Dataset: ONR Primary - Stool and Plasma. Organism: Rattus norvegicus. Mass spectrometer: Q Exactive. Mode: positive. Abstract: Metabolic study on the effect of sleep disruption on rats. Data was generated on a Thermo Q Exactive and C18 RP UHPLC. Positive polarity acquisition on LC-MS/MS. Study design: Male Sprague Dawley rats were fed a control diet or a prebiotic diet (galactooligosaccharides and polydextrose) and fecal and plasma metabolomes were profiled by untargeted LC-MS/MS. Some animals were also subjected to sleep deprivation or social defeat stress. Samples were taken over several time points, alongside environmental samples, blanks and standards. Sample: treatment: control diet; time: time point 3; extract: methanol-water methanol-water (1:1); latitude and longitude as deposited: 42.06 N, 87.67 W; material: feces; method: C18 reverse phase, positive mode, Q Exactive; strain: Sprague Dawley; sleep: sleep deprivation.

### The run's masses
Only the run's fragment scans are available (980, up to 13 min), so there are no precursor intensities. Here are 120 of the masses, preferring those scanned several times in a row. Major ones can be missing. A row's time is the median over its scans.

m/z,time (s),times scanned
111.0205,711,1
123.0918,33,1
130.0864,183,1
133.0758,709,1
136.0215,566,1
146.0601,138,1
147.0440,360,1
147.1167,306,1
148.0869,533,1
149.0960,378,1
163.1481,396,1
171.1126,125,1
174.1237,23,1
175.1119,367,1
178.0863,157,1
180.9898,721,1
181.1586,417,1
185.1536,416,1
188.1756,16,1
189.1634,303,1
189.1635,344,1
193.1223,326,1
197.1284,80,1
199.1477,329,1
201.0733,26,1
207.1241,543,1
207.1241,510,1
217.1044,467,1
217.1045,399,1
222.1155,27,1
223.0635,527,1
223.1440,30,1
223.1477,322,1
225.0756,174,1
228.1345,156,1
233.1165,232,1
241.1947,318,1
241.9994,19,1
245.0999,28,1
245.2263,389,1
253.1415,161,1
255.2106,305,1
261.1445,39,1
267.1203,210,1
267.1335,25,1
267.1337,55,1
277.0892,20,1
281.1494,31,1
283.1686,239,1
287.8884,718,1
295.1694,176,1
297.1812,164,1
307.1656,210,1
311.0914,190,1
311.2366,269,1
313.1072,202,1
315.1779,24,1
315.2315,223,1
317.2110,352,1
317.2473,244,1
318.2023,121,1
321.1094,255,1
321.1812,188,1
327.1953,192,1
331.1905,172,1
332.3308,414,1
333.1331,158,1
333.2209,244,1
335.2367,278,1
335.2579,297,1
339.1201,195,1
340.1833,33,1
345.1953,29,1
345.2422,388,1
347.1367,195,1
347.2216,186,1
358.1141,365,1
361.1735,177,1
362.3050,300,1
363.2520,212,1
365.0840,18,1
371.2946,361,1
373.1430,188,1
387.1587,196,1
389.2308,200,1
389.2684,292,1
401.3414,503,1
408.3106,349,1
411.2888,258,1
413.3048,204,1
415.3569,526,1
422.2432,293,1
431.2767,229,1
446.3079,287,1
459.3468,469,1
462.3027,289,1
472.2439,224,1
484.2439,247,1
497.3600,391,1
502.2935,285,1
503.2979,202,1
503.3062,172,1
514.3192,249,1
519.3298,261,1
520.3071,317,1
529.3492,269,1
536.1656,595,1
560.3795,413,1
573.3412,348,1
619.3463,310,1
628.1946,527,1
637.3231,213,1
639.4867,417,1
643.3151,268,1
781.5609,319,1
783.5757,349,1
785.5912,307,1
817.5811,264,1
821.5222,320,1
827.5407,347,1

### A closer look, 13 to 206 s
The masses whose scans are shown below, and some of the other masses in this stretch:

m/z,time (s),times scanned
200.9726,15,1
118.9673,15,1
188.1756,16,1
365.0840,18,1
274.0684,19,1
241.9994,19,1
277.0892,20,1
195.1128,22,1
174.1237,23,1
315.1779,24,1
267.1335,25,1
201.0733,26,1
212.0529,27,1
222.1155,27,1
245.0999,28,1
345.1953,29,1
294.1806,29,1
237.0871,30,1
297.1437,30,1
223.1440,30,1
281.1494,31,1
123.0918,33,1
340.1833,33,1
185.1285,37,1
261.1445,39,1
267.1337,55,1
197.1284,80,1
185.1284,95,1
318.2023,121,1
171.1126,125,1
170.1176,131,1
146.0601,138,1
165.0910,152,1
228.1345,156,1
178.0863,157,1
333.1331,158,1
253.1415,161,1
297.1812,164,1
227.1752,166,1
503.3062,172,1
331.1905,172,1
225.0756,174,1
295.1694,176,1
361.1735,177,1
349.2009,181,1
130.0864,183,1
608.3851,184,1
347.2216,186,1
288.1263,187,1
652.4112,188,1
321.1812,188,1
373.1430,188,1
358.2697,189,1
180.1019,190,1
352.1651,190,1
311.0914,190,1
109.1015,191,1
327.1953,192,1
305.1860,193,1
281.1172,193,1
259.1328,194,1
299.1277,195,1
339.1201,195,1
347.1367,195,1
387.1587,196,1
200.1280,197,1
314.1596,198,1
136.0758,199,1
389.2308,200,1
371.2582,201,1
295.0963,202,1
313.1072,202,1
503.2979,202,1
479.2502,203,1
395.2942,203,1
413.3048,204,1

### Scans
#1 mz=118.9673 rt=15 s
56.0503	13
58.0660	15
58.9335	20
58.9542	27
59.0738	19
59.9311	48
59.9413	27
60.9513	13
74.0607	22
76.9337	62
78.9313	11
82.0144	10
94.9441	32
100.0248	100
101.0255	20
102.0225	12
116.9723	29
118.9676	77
Likely inorganic or metal-containing ion. Confidence 0.65.

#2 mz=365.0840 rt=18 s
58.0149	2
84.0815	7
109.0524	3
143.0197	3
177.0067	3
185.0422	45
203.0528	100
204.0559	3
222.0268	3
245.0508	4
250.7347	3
Tentatively Caffeic acid hexoside, O=C(C=Cc1ccc(O)c(O)c1)OC1OC(CO)C(O)C(O)C1O or a related isomer (C15H18O9, [M+Na]+). Confidence 0.69.
Chance of each structure for C15H18O9 [M+Na]+:
Caffeic acid hexoside, O=C(C=Cc1ccc(O)c(O)c1)OC1OC(CO)C(O)C(O)C1O (0.17)
O=CC(OC(=O)C=Cc1ccc(O)c(O)c1)C(O)C(O)C(O)CO (0.04)
not listed (0.79)
Peak formulas, by exact mass:
185.0422 C6H10NaO5+
203.0528 C6H12NaO6+

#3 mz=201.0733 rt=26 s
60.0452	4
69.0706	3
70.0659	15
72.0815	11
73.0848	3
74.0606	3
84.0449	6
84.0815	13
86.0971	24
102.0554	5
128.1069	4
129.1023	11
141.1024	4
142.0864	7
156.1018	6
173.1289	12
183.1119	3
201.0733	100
Small ions: 84.0449 C4H6NO+. Formula: undetermined. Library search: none.

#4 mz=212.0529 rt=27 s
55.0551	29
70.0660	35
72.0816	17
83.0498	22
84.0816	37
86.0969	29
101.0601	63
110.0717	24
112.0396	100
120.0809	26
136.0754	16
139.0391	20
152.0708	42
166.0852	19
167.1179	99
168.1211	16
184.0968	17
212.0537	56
Composition C7H11NNaO5+; not identified further. This ion alone may not settle the call.

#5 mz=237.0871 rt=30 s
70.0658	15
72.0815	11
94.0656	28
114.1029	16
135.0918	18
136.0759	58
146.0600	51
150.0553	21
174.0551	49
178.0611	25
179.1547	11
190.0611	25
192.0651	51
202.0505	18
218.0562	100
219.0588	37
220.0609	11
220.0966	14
Composition C11H13N2O4+; not identified further. Confidence 0.99.
Peak formulas, by exact mass:
70.0658 C4H8N+
94.0656 C6H8N+
135.0918 C8H11N2+
136.0759 C8H10NO+
146.0600 C9H8NO+
150.0553 C8H8NO2+
174.0551 C10H8NO2+
192.0651 C10H10NO3+
202.0505 C11H8NO3+

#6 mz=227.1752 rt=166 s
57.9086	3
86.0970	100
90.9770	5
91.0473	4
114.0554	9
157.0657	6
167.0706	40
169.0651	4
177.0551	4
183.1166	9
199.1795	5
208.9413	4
Best ion formula, uncertain: C12H23N2O2+. Confidence 0.77.
Chance of each structure for C12H22N2O2 [M+H]+:
Cyclo(L-leucyl-leucyl), CC(C)CC1NC(=O)C(CC(C)C)NC1=O (0.10)
not listed (0.90)
Peak formulas, by exact mass:
86.0970 C5H12N+
114.0554 C5H8NO2+

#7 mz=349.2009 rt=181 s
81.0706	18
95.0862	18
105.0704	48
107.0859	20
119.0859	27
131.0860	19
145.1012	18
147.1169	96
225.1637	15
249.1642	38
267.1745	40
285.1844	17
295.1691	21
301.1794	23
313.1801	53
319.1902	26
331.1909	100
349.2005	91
Composition C20H29O5+; not identified further. Confidence 1.00.
Peak formulas, by exact mass:
81.0706 C6H9+
95.0862 C7H11+
105.0704 C8H9+
107.0859 C8H11+
119.0859 C9H11+
131.0860 C10H11+
145.1012 C11H13+
147.1169 C11H15+
225.1637 C17H21+
249.1642 C19H21+
267.1745 C19H23O+
295.1691 C20H23O2+
313.1801 C20H25O3+
319.1902 C19H27O4+
331.1909 C20H27O4+
349.2005 precursor

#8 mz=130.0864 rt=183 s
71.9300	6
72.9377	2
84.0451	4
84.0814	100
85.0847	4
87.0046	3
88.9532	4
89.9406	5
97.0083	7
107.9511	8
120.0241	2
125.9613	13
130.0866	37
Likely formula C6H11NO2 ([M+H]+, ion C6H12NO2+). Confidence 0.98.
Chance of each structure for C6H11NO2 [M+H]+:
Pipecolic acid, O=C(O)C1CCCCN1 (0.37)
N-Methyl-L-proline, CN1CCCC1C(=O)O (0.04)
not listed (0.59)
Peak formulas, by exact mass:
84.0451 C4H6NO+
84.0814 C5H10N+
130.0866 precursor

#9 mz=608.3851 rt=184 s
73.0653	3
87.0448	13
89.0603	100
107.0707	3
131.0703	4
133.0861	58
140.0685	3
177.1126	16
Formula C26H54O14, ion [M+NH4]+. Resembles HO-PEG13-OH (OCCOCCOCCOCCOCCOCCOCCOCCOCCOCCOCCOCCOCCO) but not peak for peak; possibly an isomer.
Peak formulas, by exact mass:
73.0653 C4H9O+
87.0448 C4H7O2+
89.0603 C4H9O2+
133.0861 C6H13O3+
177.1126 C8H17O4+

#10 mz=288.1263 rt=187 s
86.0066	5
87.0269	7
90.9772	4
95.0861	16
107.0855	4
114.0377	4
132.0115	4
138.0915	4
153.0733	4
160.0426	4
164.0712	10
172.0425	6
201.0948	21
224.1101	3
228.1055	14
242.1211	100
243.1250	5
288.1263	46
Composition C13H22NO4S+; not identified further. Confidence 0.91. Likely class: Carboxylic acids and derivatives.
Peak formulas, by exact mass:
86.0066 C3H4NS+
87.0269 C4H7S+
95.0861 C7H11+
114.0377 C5H8NS+
132.0115 C4H6NO2S+
164.0712 C9H10NO2+
172.0425 C7H10NO2S+
201.0948 C10H17O2S+
228.1055 C11H18NO2S+
242.1211 C12H20NO2S+
288.1263 precursor

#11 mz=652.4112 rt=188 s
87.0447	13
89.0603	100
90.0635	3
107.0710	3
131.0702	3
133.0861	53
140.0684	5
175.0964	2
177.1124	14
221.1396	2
Level 3: C28H58O15 | [M+NH4]+ | HO-PEG14-OH or isomer | OCCOCCOCCOCCOCCOCCOCCOCCOCCOCCOCCOCCOCCOCCO.
Peak formulas, by exact mass:
87.0447 C4H7O2+
89.0603 C4H9O2+
131.0702 C6H11O3+
133.0861 C6H13O3+
175.0964 C8H15O4+
177.1124 C8H17O4+
221.1396 C10H21O5+

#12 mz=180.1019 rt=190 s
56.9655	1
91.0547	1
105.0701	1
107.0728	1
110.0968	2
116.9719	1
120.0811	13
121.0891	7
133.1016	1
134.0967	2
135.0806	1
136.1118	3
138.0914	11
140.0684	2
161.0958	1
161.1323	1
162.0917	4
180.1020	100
Composition C10H14NO2+; not identified further. Confidence 0.99.
Peak formulas, by exact mass:
91.0547 C7H7+
105.0701 C8H9+
110.0968 C7H12N+
120.0811 C8H10N+
121.0891 C8H11N+•
134.0967 C9H12N+
135.0806 C9H11O+
136.1118 C9H14N+
138.0914 C8H12NO+
162.0917 C10H12NO+
180.1020 precursor

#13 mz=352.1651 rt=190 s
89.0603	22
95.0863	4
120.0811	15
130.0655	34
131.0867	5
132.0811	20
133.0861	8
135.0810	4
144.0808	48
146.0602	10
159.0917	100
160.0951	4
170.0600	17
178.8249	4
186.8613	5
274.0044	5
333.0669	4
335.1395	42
Neutral formula C20H21N3O3 ([M+H]+); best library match Trp-Phe, SMILES NC(Cc1c[nH]c2ccccc12)C(=O)NC(Cc1ccccc1)C(=O)O. Belongs to Carboxylic acids and derivatives.
Peak formulas, by exact mass:
120.0811 C8H10N+ phenylalanine immonium
130.0655 C9H8N+ indolylmethyl (quinolinium)
132.0811 C9H10N+ from *Cc1c[nH]c2ccccc12
144.0808 C10H10N+
146.0602 C9H8NO+
159.0917 C10H11N2+ tryptophan immonium
170.0600 C11H8NO+
335.1395 C20H19N2O3+

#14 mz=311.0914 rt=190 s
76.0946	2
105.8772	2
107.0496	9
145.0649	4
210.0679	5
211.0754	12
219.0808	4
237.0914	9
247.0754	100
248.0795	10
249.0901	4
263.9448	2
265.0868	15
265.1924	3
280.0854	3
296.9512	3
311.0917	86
Composition C18H15O5+; not identified further. Confidence 1.00.
Peak formulas, by exact mass:
107.0496 C7H7O+
145.0649 C10H9O+
211.0754 C14H11O2+
237.0914 C16H13O2+
247.0754 C17H11O2+
265.0868 C17H13O3+
311.0917 precursor

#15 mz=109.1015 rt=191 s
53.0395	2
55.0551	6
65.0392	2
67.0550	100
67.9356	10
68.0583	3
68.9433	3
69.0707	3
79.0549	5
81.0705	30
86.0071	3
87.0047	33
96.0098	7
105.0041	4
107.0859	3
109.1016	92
Composition C8H13+; not identified further. May be an in-source fragment. Confidence 1.00.
Peak formulas, by exact mass:
55.0551 C4H7+
67.0550 C5H7+
79.0549 C6H7+
81.0705 C6H9+
109.1016 precursor

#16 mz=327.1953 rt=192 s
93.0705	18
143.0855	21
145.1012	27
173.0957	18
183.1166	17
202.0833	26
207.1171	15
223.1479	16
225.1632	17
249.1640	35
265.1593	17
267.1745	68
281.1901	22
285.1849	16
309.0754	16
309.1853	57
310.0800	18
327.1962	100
Composition C21H27O3+; not identified further. Confidence 1.00.
Peak formulas, by exact mass:
93.0705 C7H9+
143.0855 C11H11+
145.1012 C11H13+
173.0957 C12H13O+
183.1166 C14H15+
207.1171 C16H15+
223.1479 C17H19+
249.1640 C19H21+
265.1593 C19H21O+
267.1745 C19H23O+
281.1901 C20H25O+
285.1849 C19H25O2+
309.1853 C21H25O2+
327.1962 precursor

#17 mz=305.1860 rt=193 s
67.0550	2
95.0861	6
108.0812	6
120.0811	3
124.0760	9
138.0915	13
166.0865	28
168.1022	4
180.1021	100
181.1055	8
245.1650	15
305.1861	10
Composition C17H25N2O3+; not identified further. Confidence 0.98.
Peak formulas, by exact mass:
95.0861 C7H11+
108.0812 C7H10N+
124.0760 C7H10NO+
138.0915 C8H12NO+
166.0865 C9H12NO2+
168.1022 C9H14NO2+
180.1021 C10H14NO2+
245.1650 C15H21N2O+
305.1861 precursor

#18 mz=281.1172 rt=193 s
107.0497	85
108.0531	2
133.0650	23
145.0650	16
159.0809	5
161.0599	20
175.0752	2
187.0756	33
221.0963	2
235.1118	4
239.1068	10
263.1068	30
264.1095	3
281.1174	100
Composition C18H17O3+; not identified further. Confidence 1.00.
Peak formulas, by exact mass:
107.0497 C7H7O+
133.0650 C9H9O+
145.0650 C10H9O+
159.0809 C11H11O+
161.0599 C10H9O2+
187.0756 C12H11O2+
235.1118 C17H15O+
239.1068 C16H15O2+
263.1068 C18H15O2+
281.1174 precursor

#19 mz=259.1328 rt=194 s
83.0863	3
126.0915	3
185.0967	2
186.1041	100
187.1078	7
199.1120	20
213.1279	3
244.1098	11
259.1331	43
Composition C16H19O3+; not identified further. Confidence 0.99.
Peak formulas, by exact mass:
186.1041 C13H14O+•
199.1120 C14H15O+
244.1098 C15H16O3+•
259.1331 precursor

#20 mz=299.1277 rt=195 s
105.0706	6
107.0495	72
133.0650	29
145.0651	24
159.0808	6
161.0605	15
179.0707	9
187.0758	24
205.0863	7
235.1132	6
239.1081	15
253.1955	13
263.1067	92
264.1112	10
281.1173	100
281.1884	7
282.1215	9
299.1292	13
C18H18O4, [M+H]+: Enterolactone or an isomer (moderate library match). O=C1OCC(Cc2cccc(O)c2)C1Cc1cccc(O)c1.
Peak formulas, by exact mass:
107.0495 C7H7O+
133.0650 C9H9O+
145.0651 C10H9O+
159.0808 C11H11O+
161.0605 C10H9O2+
179.0707 C10H11O3+
187.0758 C12H11O2+
205.0863 C12H13O3+
235.1132 C17H15O+
239.1081 C16H15O2+
263.1067 C18H15O2+
281.1173 C18H17O3+
299.1292 precursor

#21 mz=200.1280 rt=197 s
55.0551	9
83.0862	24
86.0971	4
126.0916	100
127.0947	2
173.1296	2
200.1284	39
Likely formula C10H17NO3 ([M+H]+, ion C10H18NO3+). Confidence 0.96.
Peak formulas, by exact mass:
55.0551 C4H7+
83.0862 C6H11+
126.0916 C7H12NO+
200.1284 precursor

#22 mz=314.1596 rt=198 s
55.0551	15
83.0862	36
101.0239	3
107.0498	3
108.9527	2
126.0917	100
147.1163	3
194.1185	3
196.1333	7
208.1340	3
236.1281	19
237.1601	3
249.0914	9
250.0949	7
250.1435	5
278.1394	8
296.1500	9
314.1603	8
Composition C15H24NO6+; not identified further. Confidence 0.97. Likely class: Carboxylic acids and derivatives.
Peak formulas, by exact mass:
55.0551 C4H7+
83.0862 C6H11+
126.0917 C7H12NO+
196.1333 C11H18NO2+
236.1281 C13H18NO3+
250.1435 C14H20NO3+
278.1394 C15H20NO4+
296.1500 C15H22NO5+
314.1603 precursor

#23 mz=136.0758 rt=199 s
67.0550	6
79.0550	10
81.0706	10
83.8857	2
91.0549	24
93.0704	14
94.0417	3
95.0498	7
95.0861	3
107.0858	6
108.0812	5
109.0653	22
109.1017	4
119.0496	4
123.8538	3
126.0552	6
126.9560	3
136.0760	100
Composition C8H10NO+; not identified further. Confidence 1.00.
Peak formulas, by exact mass:
67.0550 C5H7+
79.0550 C6H7+
81.0706 C6H9+
91.0549 C7H7+
93.0704 C7H9+
94.0417 C6H6O+•
95.0498 C6H7O+
108.0812 C7H10N+
109.0653 C7H9O+
119.0496 C8H7O+
136.0760 precursor

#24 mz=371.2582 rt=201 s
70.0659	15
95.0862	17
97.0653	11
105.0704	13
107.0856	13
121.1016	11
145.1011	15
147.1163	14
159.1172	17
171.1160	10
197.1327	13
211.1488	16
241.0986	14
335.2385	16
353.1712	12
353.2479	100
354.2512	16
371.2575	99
The ion is best explained as C24H35O3+.
Peak formulas, by exact mass:
95.0862 C7H11+
97.0653 C6H9O+
105.0704 C8H9+
107.0856 C8H11+
121.1016 C9H13+
145.1011 C11H13+
147.1163 C11H15+
159.1172 C12H15+
197.1327 C15H17+
211.1488 C16H19+
335.2385 C24H31O+
353.2479 C24H33O2+
371.2575 precursor

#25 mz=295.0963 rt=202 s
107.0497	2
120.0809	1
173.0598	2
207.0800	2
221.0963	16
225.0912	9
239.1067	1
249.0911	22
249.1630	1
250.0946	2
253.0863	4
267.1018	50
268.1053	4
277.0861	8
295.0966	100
Composition C18H15O4+; not identified further. Confidence 1.00.
Peak formulas, by exact mass:
107.0497 C7H7O+
207.0800 C15H11O+
221.0963 C16H13O+
225.0912 C15H13O2+
249.0911 C17H13O2+
253.0863 C16H13O3+
267.1018 C17H15O3+
277.0861 C18H13O3+
295.0966 precursor

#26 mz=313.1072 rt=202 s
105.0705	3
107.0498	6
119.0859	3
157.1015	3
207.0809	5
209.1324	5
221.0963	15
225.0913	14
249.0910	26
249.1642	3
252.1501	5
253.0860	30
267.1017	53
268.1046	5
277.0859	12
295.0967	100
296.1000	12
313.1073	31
Composition C18H17O5+; not identified further. Confidence 1.00.
Peak formulas, by exact mass:
107.0498 C7H7O+
207.0809 C15H11O+
221.0963 C16H13O+
225.0913 C15H13O2+
249.0910 C17H13O2+
253.0860 C16H13O3+
267.1017 C17H15O3+
277.0859 C18H13O3+
295.0967 C18H15O4+
313.1073 precursor

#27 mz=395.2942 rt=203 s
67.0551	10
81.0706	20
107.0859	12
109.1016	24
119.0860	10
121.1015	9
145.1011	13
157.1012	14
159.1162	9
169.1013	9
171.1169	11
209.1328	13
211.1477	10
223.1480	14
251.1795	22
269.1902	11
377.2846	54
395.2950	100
Composition C27H39O2+; not identified further. Confidence 0.99. Likely class: Steroids and steroid derivatives.
Peak formulas, by exact mass:
67.0551 C5H7+
81.0706 C6H9+
107.0859 C8H11+
109.1016 C8H13+
119.0860 C9H11+
121.1015 C9H13+
145.1011 C11H13+
157.1012 C12H13+
159.1162 C12H15+
169.1013 C13H13+
171.1169 C13H15+
209.1328 C16H17+
211.1477 C16H19+
223.1480 C17H19+
251.1795 C19H23+
269.1902 C19H25O+
377.2846 C27H37O+
395.2950 precursor

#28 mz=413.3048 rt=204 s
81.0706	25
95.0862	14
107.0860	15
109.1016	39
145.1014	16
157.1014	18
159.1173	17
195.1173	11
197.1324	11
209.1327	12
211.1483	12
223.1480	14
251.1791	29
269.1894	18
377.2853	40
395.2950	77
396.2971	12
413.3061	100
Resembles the [M+H-2H2O]+ spectrum of 5beta-Bufol (CC(CCCC(C)(O)CO)C1CCC2C3C(O)CC4CC(O)CCC4(C)C3CC(O)C12C, m/z 417.3363); the precursor differs by -H4. That gives C27H41O3+. The link is tentative.
Peak formulas, by exact mass:
95.0862 C7H11+
107.0860 C8H11+
109.1016 C8H13+
145.1014 C11H13+
157.1014 C12H13+
159.1173 C12H15+
195.1173 C15H15+
197.1324 C15H17+
209.1327 C16H17+
211.1483 C16H19+
223.1480 C17H19+
251.1791 C19H23+
377.2853 C27H37O+
395.2950 C27H39O2+
413.3061 precursor

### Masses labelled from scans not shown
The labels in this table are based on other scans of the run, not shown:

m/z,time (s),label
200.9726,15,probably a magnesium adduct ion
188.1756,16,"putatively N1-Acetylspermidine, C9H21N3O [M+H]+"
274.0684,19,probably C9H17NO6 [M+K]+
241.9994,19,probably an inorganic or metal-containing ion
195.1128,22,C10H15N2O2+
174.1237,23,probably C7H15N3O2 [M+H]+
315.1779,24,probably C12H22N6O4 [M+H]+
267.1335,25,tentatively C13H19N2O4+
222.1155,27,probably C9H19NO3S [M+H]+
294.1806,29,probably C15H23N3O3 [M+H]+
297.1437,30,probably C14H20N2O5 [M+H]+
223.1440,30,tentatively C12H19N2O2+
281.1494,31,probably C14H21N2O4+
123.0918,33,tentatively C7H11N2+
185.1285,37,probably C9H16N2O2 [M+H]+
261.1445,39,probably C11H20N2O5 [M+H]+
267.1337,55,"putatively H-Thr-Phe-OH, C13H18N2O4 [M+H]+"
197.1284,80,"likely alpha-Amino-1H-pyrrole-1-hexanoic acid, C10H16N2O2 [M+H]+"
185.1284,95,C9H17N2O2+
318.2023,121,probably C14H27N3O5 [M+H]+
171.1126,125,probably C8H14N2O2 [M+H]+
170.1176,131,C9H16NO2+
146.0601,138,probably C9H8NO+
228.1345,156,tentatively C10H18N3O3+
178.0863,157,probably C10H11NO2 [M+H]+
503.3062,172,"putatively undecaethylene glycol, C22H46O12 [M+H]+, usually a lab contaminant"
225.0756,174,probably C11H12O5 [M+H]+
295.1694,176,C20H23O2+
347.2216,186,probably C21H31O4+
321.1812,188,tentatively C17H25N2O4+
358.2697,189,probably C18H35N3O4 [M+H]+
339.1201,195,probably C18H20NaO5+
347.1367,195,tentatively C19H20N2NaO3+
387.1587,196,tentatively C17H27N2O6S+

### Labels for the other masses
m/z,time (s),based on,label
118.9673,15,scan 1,probably an inorganic or metal-containing ion
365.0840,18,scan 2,"tentatively Caffeic acid hexoside or an isomer, C15H18O9 [M+Na]+"
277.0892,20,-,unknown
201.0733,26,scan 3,unknown
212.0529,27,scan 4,probably C7H11NNaO5+
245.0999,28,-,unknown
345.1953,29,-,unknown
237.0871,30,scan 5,C11H13N2O4+
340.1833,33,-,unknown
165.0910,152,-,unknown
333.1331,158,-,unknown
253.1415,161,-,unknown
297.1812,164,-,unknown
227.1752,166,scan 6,tentatively C12H23N2O2+
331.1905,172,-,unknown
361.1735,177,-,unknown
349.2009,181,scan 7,C20H29O5+
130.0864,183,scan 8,probably C6H11NO2 [M+H]+
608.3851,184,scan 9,"tentatively HO-PEG13-OH or an isomer, C26H54O14 [M+NH4]+, usually a lab contaminant"
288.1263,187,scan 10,C13H22NO4S+
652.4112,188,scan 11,"tentatively HO-PEG14-OH or an isomer, C28H58O15 [M+NH4]+, usually a lab contaminant"
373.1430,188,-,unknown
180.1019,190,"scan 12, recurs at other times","C10H14NO2+ (perhaps background, or a peak's tail)"
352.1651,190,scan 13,"putatively Trp-Phe, C20H21N3O3 [M+H]+"
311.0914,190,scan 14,C18H15O5+
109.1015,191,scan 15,C8H13+
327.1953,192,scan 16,C21H27O3+
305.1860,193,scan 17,C17H25N2O3+
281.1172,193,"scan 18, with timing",probably [M+H-H2O]+ of the molecule that gives 299.1277 (tentatively Enterolactone or an isomer)
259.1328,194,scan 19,C16H19O3+
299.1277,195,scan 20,"tentatively Enterolactone or an isomer, C18H18O4 [M+H]+"
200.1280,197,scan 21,probably C10H17NO3 [M+H]+
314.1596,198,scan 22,C15H24NO6+
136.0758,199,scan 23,C8H10NO+
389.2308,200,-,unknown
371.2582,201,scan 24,C24H35O3+
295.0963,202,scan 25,C18H15O4+
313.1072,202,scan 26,C18H17O5+
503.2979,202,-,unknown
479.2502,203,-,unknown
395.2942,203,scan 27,C27H39O2+
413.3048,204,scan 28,C27H41O3+

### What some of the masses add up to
- At 195 s, 2 masses probably come from one molecule, tentatively Enterolactone or an isomer (C18H18O4): 299.1277 [M+H]+ and 281.1172 [M+H-H2O]+.